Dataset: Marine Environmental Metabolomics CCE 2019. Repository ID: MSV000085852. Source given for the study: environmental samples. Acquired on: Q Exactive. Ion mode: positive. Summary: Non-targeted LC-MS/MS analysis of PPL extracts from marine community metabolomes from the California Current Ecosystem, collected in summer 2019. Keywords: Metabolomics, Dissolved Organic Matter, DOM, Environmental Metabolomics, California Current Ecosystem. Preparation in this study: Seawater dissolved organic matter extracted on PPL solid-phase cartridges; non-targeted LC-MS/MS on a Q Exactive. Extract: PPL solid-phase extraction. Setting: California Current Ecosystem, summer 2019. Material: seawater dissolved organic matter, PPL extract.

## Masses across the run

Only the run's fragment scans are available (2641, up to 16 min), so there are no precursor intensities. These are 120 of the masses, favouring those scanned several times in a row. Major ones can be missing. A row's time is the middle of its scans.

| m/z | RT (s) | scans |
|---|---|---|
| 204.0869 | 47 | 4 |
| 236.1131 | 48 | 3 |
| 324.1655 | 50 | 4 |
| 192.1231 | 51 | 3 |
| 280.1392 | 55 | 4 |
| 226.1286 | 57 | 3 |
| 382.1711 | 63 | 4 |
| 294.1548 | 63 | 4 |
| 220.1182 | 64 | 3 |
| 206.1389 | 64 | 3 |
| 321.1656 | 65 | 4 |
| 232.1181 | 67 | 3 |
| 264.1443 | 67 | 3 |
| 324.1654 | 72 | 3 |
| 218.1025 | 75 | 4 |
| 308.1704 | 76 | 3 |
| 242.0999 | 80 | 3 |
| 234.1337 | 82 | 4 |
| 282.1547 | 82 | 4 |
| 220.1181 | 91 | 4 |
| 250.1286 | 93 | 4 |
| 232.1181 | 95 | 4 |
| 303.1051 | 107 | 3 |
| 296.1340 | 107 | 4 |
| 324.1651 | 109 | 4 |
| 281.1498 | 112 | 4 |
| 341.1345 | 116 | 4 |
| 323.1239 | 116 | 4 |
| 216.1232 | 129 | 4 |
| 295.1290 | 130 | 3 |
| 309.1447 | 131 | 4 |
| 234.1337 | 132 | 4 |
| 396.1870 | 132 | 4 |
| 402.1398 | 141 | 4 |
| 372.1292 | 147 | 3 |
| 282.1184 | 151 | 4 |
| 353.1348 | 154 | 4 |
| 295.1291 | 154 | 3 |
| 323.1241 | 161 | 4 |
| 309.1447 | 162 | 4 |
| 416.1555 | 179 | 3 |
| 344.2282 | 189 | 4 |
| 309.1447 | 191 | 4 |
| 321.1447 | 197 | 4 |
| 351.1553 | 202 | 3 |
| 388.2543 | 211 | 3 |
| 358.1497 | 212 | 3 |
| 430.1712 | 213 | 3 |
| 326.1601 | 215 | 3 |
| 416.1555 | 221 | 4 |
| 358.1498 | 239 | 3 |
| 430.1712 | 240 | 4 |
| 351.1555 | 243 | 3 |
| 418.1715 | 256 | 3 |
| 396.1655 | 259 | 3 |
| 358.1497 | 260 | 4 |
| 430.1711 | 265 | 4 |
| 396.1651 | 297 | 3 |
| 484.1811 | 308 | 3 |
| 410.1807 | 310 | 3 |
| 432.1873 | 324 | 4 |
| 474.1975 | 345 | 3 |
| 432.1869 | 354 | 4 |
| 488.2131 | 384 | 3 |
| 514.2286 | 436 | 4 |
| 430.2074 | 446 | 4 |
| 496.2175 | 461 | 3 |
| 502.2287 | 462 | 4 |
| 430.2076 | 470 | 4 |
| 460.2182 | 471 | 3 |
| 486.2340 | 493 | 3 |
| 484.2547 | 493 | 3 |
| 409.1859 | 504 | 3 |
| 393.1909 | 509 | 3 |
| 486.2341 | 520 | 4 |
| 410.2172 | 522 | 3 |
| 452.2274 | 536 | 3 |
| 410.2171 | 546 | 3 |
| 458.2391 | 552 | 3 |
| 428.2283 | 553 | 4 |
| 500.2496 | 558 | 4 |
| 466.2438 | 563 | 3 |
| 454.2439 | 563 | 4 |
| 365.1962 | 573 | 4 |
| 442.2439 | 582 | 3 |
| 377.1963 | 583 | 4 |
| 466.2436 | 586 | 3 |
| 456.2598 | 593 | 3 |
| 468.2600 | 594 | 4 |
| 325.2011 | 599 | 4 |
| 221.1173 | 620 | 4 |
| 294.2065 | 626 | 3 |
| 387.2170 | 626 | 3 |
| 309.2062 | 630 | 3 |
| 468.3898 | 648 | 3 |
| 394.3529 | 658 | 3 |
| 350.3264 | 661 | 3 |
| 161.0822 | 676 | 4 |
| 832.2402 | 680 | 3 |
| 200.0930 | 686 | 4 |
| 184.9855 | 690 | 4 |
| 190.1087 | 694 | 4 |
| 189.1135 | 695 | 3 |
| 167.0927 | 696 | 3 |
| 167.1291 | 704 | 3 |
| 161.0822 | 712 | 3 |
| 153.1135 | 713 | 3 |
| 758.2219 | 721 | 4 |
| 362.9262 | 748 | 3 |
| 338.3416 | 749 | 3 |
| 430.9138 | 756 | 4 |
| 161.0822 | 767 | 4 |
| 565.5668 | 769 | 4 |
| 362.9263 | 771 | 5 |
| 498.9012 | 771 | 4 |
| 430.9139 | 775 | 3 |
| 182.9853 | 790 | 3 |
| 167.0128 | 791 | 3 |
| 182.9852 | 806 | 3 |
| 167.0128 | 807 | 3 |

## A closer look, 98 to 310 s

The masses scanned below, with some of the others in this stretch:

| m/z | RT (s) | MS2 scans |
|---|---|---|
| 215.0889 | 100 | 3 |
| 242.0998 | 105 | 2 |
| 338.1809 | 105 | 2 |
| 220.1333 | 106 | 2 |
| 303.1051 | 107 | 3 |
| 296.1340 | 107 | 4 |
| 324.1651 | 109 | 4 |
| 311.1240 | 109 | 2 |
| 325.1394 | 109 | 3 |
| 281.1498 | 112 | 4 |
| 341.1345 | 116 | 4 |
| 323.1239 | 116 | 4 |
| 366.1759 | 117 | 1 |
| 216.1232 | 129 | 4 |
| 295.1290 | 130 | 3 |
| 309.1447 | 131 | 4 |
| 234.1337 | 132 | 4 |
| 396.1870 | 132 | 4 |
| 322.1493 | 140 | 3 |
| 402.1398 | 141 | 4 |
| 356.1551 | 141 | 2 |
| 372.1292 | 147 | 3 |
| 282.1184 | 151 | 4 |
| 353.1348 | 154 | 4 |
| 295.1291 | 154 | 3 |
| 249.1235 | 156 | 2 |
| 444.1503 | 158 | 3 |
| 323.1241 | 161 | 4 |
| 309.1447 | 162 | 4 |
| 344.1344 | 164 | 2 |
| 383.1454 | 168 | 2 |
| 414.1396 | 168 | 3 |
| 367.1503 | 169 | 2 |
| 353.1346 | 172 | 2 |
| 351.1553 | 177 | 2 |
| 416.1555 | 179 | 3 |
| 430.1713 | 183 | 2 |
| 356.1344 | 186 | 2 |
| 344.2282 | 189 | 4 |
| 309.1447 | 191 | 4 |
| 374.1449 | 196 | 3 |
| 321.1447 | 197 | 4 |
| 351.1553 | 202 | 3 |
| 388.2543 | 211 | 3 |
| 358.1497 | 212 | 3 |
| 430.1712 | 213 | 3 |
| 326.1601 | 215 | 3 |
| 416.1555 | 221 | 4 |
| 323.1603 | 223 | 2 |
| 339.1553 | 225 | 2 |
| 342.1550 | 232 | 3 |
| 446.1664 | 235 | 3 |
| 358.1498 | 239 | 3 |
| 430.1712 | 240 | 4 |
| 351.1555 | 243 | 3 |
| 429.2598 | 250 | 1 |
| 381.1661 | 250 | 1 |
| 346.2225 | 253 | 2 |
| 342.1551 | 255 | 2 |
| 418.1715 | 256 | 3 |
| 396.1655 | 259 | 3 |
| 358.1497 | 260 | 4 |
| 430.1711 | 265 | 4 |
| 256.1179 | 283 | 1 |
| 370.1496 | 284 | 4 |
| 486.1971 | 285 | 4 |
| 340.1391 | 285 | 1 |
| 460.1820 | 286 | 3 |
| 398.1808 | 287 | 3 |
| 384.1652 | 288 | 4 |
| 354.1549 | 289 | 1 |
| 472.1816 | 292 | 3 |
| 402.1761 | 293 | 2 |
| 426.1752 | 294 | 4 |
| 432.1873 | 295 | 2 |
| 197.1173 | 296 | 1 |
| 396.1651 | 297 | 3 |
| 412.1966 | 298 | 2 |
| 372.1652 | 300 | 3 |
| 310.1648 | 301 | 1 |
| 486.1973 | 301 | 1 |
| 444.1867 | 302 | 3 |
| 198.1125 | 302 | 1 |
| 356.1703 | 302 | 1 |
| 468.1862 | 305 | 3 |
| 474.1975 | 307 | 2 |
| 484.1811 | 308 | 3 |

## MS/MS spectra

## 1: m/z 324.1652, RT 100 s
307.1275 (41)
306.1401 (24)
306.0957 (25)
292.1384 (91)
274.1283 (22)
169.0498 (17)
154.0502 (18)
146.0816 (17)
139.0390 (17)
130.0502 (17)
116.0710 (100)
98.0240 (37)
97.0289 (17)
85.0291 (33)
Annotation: C13H26NO8+; most likely C13H25NO8 as [M+H]+. No structure assigned. A better scan would help confirm this.
Peaks: 169.0498 = C8H9O4+; 154.0502 = C7H8NO3+; 146.0816 = C6H12NO3+; 139.0390 = C7H7O3+; 130.0502 = C5H8NO3+; 116.0710 = C5H10NO2+; 98.0240 = C4H4NO2+; 97.0289 = C5H5O2+; 85.0291 = C4H5O2+

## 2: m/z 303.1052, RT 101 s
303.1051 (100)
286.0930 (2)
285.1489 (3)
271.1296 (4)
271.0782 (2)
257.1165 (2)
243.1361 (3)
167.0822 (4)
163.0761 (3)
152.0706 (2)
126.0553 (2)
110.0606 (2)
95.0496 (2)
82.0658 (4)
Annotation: Tentative composition C11H20NaO8+. This ion alone may not settle the call.

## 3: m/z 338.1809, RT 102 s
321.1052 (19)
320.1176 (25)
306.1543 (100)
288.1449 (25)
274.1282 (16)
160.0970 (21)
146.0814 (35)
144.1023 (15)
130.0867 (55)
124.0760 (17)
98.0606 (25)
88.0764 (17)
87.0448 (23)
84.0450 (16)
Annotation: C14H28NO8+; most likely C14H27NO8 as [M+H]+. No structure assigned.
Peaks: 288.1449 = C13H22NO6+; 160.0970 = C7H14NO3+; 146.0814 = C6H12NO3+; 144.1023 = C7H14NO2+; 130.0867 = C6H12NO2+; 124.0760 = C7H10NO+; 98.0606 = C5H8NO+; 88.0764 = C4H10NO+; 87.0448 = C4H7O2+; 84.0450 = C4H6NO+

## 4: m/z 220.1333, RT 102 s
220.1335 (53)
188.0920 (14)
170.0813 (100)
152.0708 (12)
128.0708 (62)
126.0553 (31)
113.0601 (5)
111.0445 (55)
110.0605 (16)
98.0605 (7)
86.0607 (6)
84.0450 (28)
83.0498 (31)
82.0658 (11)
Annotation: C13H18NO2+; most likely C13H17NO2 as [M+H]+. No structure assigned.
Peaks: 220.1335 = C13H18NO2+ (precursor); 152.0708 = C8H10NO2+ loss of C5H8; 128.0708 = C6H10NO2+ loss of C7H8; 126.0553 = C6H8NO2+ loss of C7H10; 113.0601 = C6H9O2+; 111.0445 = C6H7O2+; 110.0605 = C6H8NO+; 98.0605 = C5H8NO+; 86.0607 = C4H8NO+; 84.0450 = C4H6NO+; 83.0498 = C5H7O+; 82.0658 = C5H8N+

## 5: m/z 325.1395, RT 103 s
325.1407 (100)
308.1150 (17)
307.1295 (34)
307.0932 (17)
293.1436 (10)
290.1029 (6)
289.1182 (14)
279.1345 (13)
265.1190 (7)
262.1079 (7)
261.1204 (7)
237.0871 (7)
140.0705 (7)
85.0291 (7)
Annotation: C15H21N2O6+; most likely C15H20N2O6 as [M+H]+. No structure assigned.
Peaks: 325.1407 = C15H21N2O6+ (precursor); 308.1150 = C15H18NO6+ loss of NH3; 307.1295 = C15H19N2O5+ loss of H2O; 290.1029 = C15H16NO5+ loss of H2O + NH3; 279.1345 = C14H19N2O4+ loss of CH2O2; 265.1190 = C13H17N2O4+ loss of C2H4O2; 262.1079 = C14H16NO4+ loss of CH5NO2; 237.0871 = C11H13N2O4+ loss of C4H8O2; 140.0705 = C7H10NO2+; 85.0291 = C4H5O2+

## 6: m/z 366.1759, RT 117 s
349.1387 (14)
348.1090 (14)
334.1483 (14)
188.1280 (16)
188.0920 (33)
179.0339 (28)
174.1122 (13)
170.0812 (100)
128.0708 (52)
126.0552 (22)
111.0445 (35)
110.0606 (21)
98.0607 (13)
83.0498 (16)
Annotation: C15H28NO9+; most likely C15H27NO9 as [M+H]+. No structure assigned.
Peaks: 188.1280 = C9H18NO3+; 188.0920 = C8H14NO4+; 179.0339 = C9H7O4+; 174.1122 = C8H16NO3+; 170.0812 = C8H12NO3+; 128.0708 = C6H10NO2+; 126.0552 = C6H8NO2+; 111.0445 = C6H7O2+; 110.0606 = C6H8NO+; 98.0607 = C5H8NO+; 83.0498 = C5H7O+

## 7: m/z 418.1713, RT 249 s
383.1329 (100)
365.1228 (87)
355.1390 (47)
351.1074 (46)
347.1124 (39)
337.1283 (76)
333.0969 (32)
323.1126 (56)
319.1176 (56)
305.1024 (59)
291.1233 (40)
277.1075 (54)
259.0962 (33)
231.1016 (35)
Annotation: C18H28NO10+; most likely C18H24O10 as [M+NH4]+. No structure assigned.
Peaks: 355.1390 = C17H23O8+ loss of CH5NO2; 337.1283 = C17H21O7+; 333.0969 = C17H17O7+; 323.1126 = C16H19O7+; 319.1176 = C17H19O6+; 305.1024 = C16H17O6+; 291.1233 = C16H19O5+; 277.1075 = C15H17O5+

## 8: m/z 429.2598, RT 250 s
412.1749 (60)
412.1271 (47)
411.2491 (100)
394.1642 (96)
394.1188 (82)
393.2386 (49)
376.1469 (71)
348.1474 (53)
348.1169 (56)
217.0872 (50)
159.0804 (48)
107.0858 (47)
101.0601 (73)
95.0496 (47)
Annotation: C21H37N2O7+; most likely C21H36N2O7 as [M+H]+. No structure assigned. A better scan would help confirm this.
Peaks: 411.2491 = C21H35N2O6+ loss of H2O; 393.2386 = C21H33N2O5+ loss of 2 H2O; 217.0872 = C13H13O3+; 159.0804 = C11H11O+; 107.0858 = C8H11+; 101.0601 = C5H9O2+; 95.0496 = C6H7O+

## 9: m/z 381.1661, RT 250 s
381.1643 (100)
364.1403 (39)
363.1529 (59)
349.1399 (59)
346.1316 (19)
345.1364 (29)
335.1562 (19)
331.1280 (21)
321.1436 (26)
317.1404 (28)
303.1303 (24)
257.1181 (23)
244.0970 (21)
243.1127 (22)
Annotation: Tentative composition C18H25N2O7+. This ion alone may not settle the call.

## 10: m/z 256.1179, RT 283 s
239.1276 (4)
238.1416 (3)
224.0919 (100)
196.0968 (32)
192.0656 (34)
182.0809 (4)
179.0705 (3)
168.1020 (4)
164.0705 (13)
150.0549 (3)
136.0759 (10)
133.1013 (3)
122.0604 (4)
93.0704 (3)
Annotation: C12H18NO5+; most likely C12H17NO5 as [M+H]+. No structure assigned.
Chance of each structure for C12H17NO5 [M+H]+: COC(=O)CCC1(C)C=C(CC(=O)OC)NC1=O 8%; COC(=O)C=C1CNC(=O)C1(C)CCC(=O)OC 6%; COC(=O)CCC1C(=O)NC2(C)OC(=O)CC12C 4%; other 82%
Peaks: 224.0919 = C11H14NO4+ loss of CH4O; 196.0968 = C10H14NO3+ loss of C2H4O2; 192.0656 = C10H10NO3+; 168.1020 = C9H14NO2+ loss of C3H4O3; 164.0705 = C9H10NO2+ loss of C3H8O3; 136.0759 = C8H10NO+

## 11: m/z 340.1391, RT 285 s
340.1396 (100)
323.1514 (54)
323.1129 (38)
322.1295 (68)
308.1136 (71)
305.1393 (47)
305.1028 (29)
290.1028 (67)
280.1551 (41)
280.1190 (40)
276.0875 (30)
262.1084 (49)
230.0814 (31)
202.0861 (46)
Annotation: The ion is C16H22NO7+.
Peaks: 340.1396 = C16H22NO7+ (precursor); 323.1129 = C16H19O7+ loss of NH3; 322.1295 = C16H20NO6+ loss of H2O; 308.1136 = C15H18NO6+ loss of CH4O; 305.1028 = C16H17O6+ loss of H2O + NH3; 290.1028 = C15H16NO5+; 280.1190 = C14H18NO5+ loss of C2H4O2; 276.0875 = C14H14NO5+; 262.1084 = C14H16NO4+ loss of C2H6O3; 230.0814 = C13H12NO3+; 202.0861 = C12H12NO2+

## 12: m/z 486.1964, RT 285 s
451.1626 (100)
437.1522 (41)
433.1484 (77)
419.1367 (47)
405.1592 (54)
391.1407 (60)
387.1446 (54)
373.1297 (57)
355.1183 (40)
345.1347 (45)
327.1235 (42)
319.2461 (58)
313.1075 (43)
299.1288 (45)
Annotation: The ion is C22H32NO11+.
Peaks: 451.1626 = C22H27O10+ loss of H2O + NH3; 419.1367 = C21H23O9+; 391.1407 = C20H23O8+; 387.1446 = C21H23O7+; 373.1297 = C20H21O7+; 355.1183 = C20H19O6+; 345.1347 = C19H21O6+; 327.1235 = C19H19O5+

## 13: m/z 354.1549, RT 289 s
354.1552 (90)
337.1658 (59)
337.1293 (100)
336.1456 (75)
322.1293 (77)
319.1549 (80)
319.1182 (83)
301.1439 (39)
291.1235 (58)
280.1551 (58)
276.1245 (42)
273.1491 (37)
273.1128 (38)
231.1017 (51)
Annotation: The ion is C17H24NO7+.
Peaks: 354.1552 = C17H24NO7+ (precursor); 337.1293 = C17H21O7+ loss of NH3; 336.1456 = C17H22NO6+ loss of H2O; 322.1293 = C16H20NO6+ loss of CH4O; 319.1182 = C17H19O6+ loss of H2O + NH3; 291.1235 = C16H19O5+ loss of CH5NO2; 280.1551 = C15H22NO4+ loss of C2H2O3; 276.1245 = C15H18NO4+ loss of C2H6O3; 273.1128 = C16H17O4+; 231.1017 = C14H15O3+

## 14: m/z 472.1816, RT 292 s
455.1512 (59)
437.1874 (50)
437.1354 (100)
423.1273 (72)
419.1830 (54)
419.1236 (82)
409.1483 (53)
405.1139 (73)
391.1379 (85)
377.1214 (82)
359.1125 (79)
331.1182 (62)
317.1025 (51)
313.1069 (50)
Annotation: The ion is C21H30NO11+.

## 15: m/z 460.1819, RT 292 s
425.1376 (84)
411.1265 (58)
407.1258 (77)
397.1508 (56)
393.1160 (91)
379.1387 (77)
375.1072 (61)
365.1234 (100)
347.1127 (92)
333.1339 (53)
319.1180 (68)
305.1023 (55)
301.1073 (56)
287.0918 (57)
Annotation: C20H30NO11+; most likely C20H26O11 as [M+NH4]+. No structure assigned.

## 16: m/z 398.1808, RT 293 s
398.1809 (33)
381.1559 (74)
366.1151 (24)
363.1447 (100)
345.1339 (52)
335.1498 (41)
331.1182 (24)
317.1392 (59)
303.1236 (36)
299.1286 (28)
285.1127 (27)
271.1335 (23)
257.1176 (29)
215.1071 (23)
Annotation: C19H28NO8+; most likely C19H24O8 as [M+NH4]+. No structure assigned.
Peaks: 398.1809 = C19H28NO8+ (precursor); 381.1559 = C19H25O8+ loss of NH3; 363.1447 = C19H23O7+ loss of H2O + NH3; 345.1339 = C19H21O6+ loss of 2 H2O + NH3; 335.1498 = C18H23O6+ loss of CH5NO2; 331.1182 = C18H19O6+; 317.1392 = C18H21O5+; 303.1236 = C17H19O5+; 299.1286 = C18H19O4+; 285.1127 = C17H17O4+; 271.1335 = C17H19O3+; 257.1176 = C16H17O3+; 215.1071 = C14H15O2+

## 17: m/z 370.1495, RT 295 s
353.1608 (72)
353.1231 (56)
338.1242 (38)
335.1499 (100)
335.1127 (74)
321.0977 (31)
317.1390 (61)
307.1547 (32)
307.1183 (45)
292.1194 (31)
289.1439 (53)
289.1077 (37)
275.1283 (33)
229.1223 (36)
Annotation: The ion is C17H24NO8+.
Peaks: 353.1231 = C17H21O8+ loss of NH3; 338.1242 = C16H20NO7+ loss of CH4O; 335.1127 = C17H19O7+ loss of H2O + NH3; 321.0977 = C16H17O7+; 307.1183 = C16H19O6+ loss of CH5NO2; 292.1194 = C15H18NO5+ loss of C2H6O3; 289.1077 = C16H17O5+; 275.1283 = C16H19O4+ loss of CH5NO4; 229.1223 = C15H17O2+

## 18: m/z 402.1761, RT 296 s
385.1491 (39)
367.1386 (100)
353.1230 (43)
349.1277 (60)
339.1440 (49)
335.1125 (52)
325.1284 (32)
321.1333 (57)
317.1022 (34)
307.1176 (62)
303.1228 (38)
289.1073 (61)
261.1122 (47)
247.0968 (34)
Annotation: C18H28NO9+; most likely C18H24O9 as [M+NH4]+. No structure assigned.
Peaks: 339.1440 = C17H23O7+ loss of CH5NO2; 335.1125 = C17H19O7+; 325.1284 = C16H21O7+ loss of C2H7NO2; 321.1333 = C17H21O6+; 317.1022 = C17H17O6+; 303.1228 = C17H19O5+; 289.1073 = C16H17O5+; 261.1122 = C15H17O4+

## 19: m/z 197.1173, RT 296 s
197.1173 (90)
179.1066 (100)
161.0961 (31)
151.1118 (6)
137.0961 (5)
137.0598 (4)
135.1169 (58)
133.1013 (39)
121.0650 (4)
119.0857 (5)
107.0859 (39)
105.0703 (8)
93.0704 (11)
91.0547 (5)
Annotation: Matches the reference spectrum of Loliolide. Formula C11H16O3, ion [M+H]+, structure CC1(C)CC(O)CC2(C)OC(=O)C=C12.
Peaks: 197.1173 = C11H17O3+ (precursor); 179.1066 = C11H15O2+ loss of H2O; 161.0961 = C11H13O+ loss of 2 H2O; 151.1118 = C10H15O+ loss of CH2O2; 137.0961 = C9H13O+ loss of C2H4O2; 137.0598 = C8H9O2+ loss of C3H8O; 135.1169 = C10H15+ loss of CH2O3; 133.1013 = C10H13+ loss of CH2O2 + H2O; 121.0650 = C8H9O+ loss of C3H8O2; 119.0857 = C9H11+ loss of C2H6O3; 107.0859 = C8H11+ loss of C3H6O3; 105.0703 = C8H9+ loss of C3H8O3; 93.0704 = C7H9+; 91.0547 = C7H7+

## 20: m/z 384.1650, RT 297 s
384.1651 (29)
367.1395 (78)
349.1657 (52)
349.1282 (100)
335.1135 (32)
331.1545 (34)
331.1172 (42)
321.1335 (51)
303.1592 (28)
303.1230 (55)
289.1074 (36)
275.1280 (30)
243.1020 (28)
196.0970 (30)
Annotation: The ion is C18H26NO8+.
Peaks: 384.1651 = C18H26NO8+ (precursor); 367.1395 = C18H23O8+ loss of NH3; 349.1282 = C18H21O7+ loss of H2O + NH3; 335.1135 = C17H19O7+; 321.1335 = C17H21O6+ loss of CH5NO2; 303.1230 = C17H19O5+; 289.1074 = C16H17O5+; 275.1280 = C16H19O4+; 243.1020 = C15H15O3+; 196.0970 = C10H14NO3+

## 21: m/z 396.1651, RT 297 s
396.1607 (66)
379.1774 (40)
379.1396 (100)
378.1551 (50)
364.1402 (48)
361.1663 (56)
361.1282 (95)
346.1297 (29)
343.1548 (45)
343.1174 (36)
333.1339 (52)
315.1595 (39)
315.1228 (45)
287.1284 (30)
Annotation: Losses from the precursor: NH3 to 379.1396, H2O to 378.1551, CH4O to 364.1402, H2O + NH3 to 361.1282.

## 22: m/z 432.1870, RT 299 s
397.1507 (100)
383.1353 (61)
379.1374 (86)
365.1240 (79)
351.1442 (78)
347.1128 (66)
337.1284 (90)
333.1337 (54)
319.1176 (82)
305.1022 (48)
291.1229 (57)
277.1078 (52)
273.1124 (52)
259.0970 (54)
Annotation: C19H30NO10+; most likely C19H26O10 as [M+NH4]+. No structure assigned.
Peaks: 397.1507 = C19H25O9+ loss of H2O + NH3; 383.1353 = C18H23O9+; 365.1240 = C18H21O8+; 351.1442 = C18H23O7+; 347.1128 = C18H19O7+; 337.1284 = C17H21O7+; 333.1337 = C18H21O6+; 319.1176 = C17H19O6+; 305.1022 = C16H17O6+; 291.1229 = C16H19O5+; 273.1124 = C16H17O4+

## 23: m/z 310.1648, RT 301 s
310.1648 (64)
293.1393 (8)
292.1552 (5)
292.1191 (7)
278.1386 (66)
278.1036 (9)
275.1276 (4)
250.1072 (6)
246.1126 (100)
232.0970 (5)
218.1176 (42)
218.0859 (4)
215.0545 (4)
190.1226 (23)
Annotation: The ion is C16H24NO5+.
Peaks: 310.1648 = C16H24NO5+ (precursor); 293.1393 = C16H21O5+ loss of NH3; 292.1552 = C16H22NO4+ loss of H2O; 246.1126 = C14H16NO3+; 232.0970 = C13H14NO3+; 218.1176 = C13H16NO2+ loss of C3H8O3; 190.1226 = C12H16NO+

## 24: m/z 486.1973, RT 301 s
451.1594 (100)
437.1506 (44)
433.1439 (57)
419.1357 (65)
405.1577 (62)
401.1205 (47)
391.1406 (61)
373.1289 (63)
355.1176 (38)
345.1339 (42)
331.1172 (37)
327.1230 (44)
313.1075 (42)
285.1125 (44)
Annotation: C22H32NO11+; most likely C22H28O11 as [M+NH4]+. No structure assigned.
Peaks: 419.1357 = C21H23O9+; 391.1406 = C20H23O8+; 373.1289 = C20H21O7+; 355.1176 = C20H19O6+; 345.1339 = C19H21O6+; 327.1230 = C19H19O5+

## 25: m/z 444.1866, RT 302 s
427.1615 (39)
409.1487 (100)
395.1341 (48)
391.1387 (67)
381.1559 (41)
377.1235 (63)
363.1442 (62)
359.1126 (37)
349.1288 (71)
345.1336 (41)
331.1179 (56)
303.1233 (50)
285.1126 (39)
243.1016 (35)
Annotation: C20H30NO10+; most likely C20H26O10 as [M+NH4]+. No structure assigned.
Peaks: 427.1615 = C20H27O10+ loss of NH3; 395.1341 = C19H23O9+; 381.1559 = C19H25O8+ loss of CH5NO2; 377.1235 = C19H21O8+; 363.1442 = C19H23O7+; 359.1126 = C19H19O7+; 349.1288 = C18H21O7+; 345.1336 = C19H21O6+; 331.1179 = C18H19O6+; 303.1233 = C17H19O5+; 285.1126 = C17H17O4+; 243.1016 = C15H15O3+

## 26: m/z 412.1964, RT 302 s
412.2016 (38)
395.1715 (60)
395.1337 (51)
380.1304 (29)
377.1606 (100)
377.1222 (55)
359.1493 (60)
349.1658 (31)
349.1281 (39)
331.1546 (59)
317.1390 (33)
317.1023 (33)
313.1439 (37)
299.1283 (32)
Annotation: The ion is C20H30NO8+.
Peaks: 412.2016 = C20H30NO8+ (precursor); 395.1715 = C20H27O8+ loss of NH3; 377.1606 = C20H25O7+ loss of H2O + NH3; 359.1493 = C20H23O6+ loss of 2 H2O + NH3; 349.1658 = C19H25O6+ loss of CH5NO2; 331.1546 = C19H23O5+; 317.1390 = C18H21O5+; 317.1023 = C17H17O6+; 313.1439 = C19H21O4+; 299.1283 = C18H19O4+

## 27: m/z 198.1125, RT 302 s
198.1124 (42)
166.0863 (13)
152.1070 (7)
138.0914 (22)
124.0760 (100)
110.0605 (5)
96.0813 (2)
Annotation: C10H16NO3+; most likely C10H15NO3 as [M+H]+. No structure assigned.
Peaks: 198.1124 = C10H16NO3+ (precursor); 166.0863 = C9H12NO2+ loss of CH4O; 152.1070 = C9H14NO+ loss of CH2O2; 138.0914 = C8H12NO+ loss of C2H4O2; 124.0760 = C7H10NO+ loss of C3H6O2; 110.0605 = C6H8NO+ loss of C4H8O2

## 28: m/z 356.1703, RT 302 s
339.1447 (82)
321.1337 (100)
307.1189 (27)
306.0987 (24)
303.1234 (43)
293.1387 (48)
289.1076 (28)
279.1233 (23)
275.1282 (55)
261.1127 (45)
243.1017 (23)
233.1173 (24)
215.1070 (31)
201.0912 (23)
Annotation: The ion is C17H26NO7+.
Peaks: 339.1447 = C17H23O7+ loss of NH3; 321.1337 = C17H21O6+ loss of H2O + NH3; 307.1189 = C16H19O6+; 303.1234 = C17H19O5+ loss of 2 H2O + NH3; 293.1387 = C16H21O5+ loss of CH5NO2; 289.1076 = C16H17O5+; 279.1233 = C15H19O5+ loss of C2H7NO2; 275.1282 = C16H19O4+; 261.1127 = C15H17O4+; 243.1017 = C15H15O3+; 233.1173 = C14H17O3+; 215.1070 = C14H15O2+

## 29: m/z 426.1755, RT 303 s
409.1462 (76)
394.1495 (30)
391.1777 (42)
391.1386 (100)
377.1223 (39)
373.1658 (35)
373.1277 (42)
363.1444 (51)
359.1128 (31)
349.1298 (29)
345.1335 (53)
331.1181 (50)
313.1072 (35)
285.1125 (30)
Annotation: The ion is C20H28NO9+.
Peaks: 363.1444 = C19H23O7+ loss of CH5NO2; 359.1128 = C19H19O7+; 349.1298 = C18H21O7+ loss of C2H7NO2; 345.1335 = C19H21O6+; 331.1181 = C18H19O6+; 313.1072 = C18H17O5+; 285.1125 = C17H17O4+

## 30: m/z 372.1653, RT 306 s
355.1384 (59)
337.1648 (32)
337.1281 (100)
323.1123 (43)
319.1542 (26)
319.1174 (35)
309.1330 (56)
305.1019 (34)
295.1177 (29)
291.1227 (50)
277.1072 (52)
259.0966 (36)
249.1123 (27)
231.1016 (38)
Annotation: C17H26NO8+; most likely C17H22O8 as [M+NH4]+. No structure assigned.
Peaks: 295.1177 = C15H19O6+ loss of C2H7NO2; 291.1227 = C16H19O5+; 277.1072 = C15H17O5+; 259.0966 = C15H15O4+; 249.1123 = C14H17O4+; 231.1016 = C14H15O3+

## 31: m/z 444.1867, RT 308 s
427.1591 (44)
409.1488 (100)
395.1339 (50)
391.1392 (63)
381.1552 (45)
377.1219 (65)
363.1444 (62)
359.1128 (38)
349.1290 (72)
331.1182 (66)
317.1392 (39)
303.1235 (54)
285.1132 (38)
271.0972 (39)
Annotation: C20H30NO10+; most likely C20H26O10 as [M+NH4]+. No structure assigned.
Peaks: 395.1339 = C19H23O9+; 391.1392 = C20H23O8+ loss of 2 H2O + NH3; 381.1552 = C19H25O8+ loss of CH5NO2; 363.1444 = C19H23O7+; 359.1128 = C19H19O7+; 349.1290 = C18H21O7+; 331.1182 = C18H19O6+; 317.1392 = C18H21O5+; 303.1235 = C17H19O5+; 285.1132 = C17H17O4+

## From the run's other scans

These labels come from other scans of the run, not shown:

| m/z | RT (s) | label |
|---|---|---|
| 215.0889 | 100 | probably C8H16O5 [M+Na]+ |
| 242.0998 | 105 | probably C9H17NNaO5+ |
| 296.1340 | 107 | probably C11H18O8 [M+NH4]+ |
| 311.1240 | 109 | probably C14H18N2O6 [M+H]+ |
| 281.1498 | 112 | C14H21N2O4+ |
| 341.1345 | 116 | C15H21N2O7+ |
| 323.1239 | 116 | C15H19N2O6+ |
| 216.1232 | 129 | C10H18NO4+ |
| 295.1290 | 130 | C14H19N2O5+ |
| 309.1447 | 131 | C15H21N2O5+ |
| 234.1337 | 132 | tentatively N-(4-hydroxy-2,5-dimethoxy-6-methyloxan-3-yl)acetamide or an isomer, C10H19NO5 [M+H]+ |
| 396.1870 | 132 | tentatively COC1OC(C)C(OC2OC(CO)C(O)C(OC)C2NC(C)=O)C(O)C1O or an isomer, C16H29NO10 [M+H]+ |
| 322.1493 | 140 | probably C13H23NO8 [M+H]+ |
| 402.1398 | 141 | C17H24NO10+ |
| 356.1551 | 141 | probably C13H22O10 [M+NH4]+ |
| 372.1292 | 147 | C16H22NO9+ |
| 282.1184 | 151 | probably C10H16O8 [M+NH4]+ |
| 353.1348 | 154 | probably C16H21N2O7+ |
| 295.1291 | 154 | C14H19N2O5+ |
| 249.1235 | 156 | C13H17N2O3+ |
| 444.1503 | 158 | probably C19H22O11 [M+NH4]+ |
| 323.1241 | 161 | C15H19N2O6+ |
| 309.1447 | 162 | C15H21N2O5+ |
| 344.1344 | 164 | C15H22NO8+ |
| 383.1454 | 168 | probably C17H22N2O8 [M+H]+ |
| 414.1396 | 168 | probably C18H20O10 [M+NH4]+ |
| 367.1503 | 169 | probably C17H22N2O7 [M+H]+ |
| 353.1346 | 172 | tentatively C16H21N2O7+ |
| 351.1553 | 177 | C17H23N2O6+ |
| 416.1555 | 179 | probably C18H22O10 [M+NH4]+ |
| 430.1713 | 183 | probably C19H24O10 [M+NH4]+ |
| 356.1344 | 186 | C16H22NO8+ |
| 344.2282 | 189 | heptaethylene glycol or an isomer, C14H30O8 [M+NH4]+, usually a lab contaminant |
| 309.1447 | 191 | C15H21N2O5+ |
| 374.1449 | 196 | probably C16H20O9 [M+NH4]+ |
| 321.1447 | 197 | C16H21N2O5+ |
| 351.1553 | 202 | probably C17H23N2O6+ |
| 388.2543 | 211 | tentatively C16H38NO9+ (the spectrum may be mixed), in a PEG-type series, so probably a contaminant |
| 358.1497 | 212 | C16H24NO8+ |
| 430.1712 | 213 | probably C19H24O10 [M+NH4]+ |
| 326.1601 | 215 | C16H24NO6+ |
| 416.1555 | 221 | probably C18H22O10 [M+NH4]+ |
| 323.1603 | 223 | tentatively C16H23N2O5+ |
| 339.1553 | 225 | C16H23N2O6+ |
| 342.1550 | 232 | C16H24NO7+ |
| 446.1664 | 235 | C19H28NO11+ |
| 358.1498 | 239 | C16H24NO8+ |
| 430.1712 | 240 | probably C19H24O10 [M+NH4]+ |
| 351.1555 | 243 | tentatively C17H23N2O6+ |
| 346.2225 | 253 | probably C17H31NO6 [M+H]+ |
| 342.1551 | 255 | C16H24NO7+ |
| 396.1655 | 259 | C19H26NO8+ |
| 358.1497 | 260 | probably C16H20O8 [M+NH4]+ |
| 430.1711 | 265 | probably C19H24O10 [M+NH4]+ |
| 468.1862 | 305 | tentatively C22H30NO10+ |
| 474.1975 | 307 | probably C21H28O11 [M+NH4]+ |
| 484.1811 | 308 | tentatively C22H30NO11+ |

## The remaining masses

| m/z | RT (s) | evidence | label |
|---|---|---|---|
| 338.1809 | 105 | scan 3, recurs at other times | probably C14H27NO8 [M+H]+ (perhaps background, or a peak's tail) |
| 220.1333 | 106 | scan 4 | probably C13H17NO2 [M+H]+ |
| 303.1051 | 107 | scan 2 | tentatively C11H20NaO8+ |
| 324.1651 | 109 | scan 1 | probably C13H25NO8 [M+H]+ |
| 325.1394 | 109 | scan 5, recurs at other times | probably C15H20N2O6 [M+H]+ (perhaps background, or a peak's tail) |
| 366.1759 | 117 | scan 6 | probably C15H27NO9 [M+H]+ |
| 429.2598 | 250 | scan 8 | probably C21H36N2O7 [M+H]+ |
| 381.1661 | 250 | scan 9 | tentatively C18H25N2O7+ |
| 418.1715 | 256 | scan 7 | probably C18H24O10 [M+NH4]+ |
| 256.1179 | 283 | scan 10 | probably C12H17NO5 [M+H]+ |
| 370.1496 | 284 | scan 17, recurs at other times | C17H24NO8+ (perhaps background, or a peak's tail) |
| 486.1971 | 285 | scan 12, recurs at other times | C22H32NO11+ (perhaps background, or a peak's tail) |
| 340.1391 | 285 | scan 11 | C16H22NO7+ |
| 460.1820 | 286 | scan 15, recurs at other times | probably C20H26O11 [M+NH4]+ (perhaps background, or a peak's tail) |
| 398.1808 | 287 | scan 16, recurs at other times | probably C19H24O8 [M+NH4]+ (perhaps background, or a peak's tail) |
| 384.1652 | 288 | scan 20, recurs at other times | C18H26NO8+ (perhaps background, or a peak's tail) |
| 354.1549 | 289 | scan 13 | C17H24NO7+ |
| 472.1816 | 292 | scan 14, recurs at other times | probably C21H30NO11+ (perhaps background, or a peak's tail) |
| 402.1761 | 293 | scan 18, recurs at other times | probably C18H24O9 [M+NH4]+ (perhaps background, or a peak's tail) |
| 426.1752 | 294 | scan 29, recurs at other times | C20H28NO9+ (perhaps background, or a peak's tail) |
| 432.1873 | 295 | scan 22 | probably C19H26O10 [M+NH4]+ |
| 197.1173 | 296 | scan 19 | putatively Loliolide, C11H16O3 [M+H]+ |
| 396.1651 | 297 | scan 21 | unknown |
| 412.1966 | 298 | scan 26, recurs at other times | C20H30NO8+ (perhaps background, or a peak's tail) |
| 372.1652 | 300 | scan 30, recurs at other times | probably C17H22O8 [M+NH4]+ (perhaps background, or a peak's tail) |
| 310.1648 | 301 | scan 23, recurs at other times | C16H24NO5+ (perhaps background, or a peak's tail) |
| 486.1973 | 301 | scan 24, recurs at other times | probably C22H28O11 [M+NH4]+ (perhaps background, or a peak's tail) |
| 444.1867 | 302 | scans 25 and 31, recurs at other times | probably C20H26O10 [M+NH4]+ (perhaps background, or a peak's tail) |
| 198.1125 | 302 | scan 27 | probably C10H15NO3 [M+H]+ |
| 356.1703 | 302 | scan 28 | C17H26NO7+ |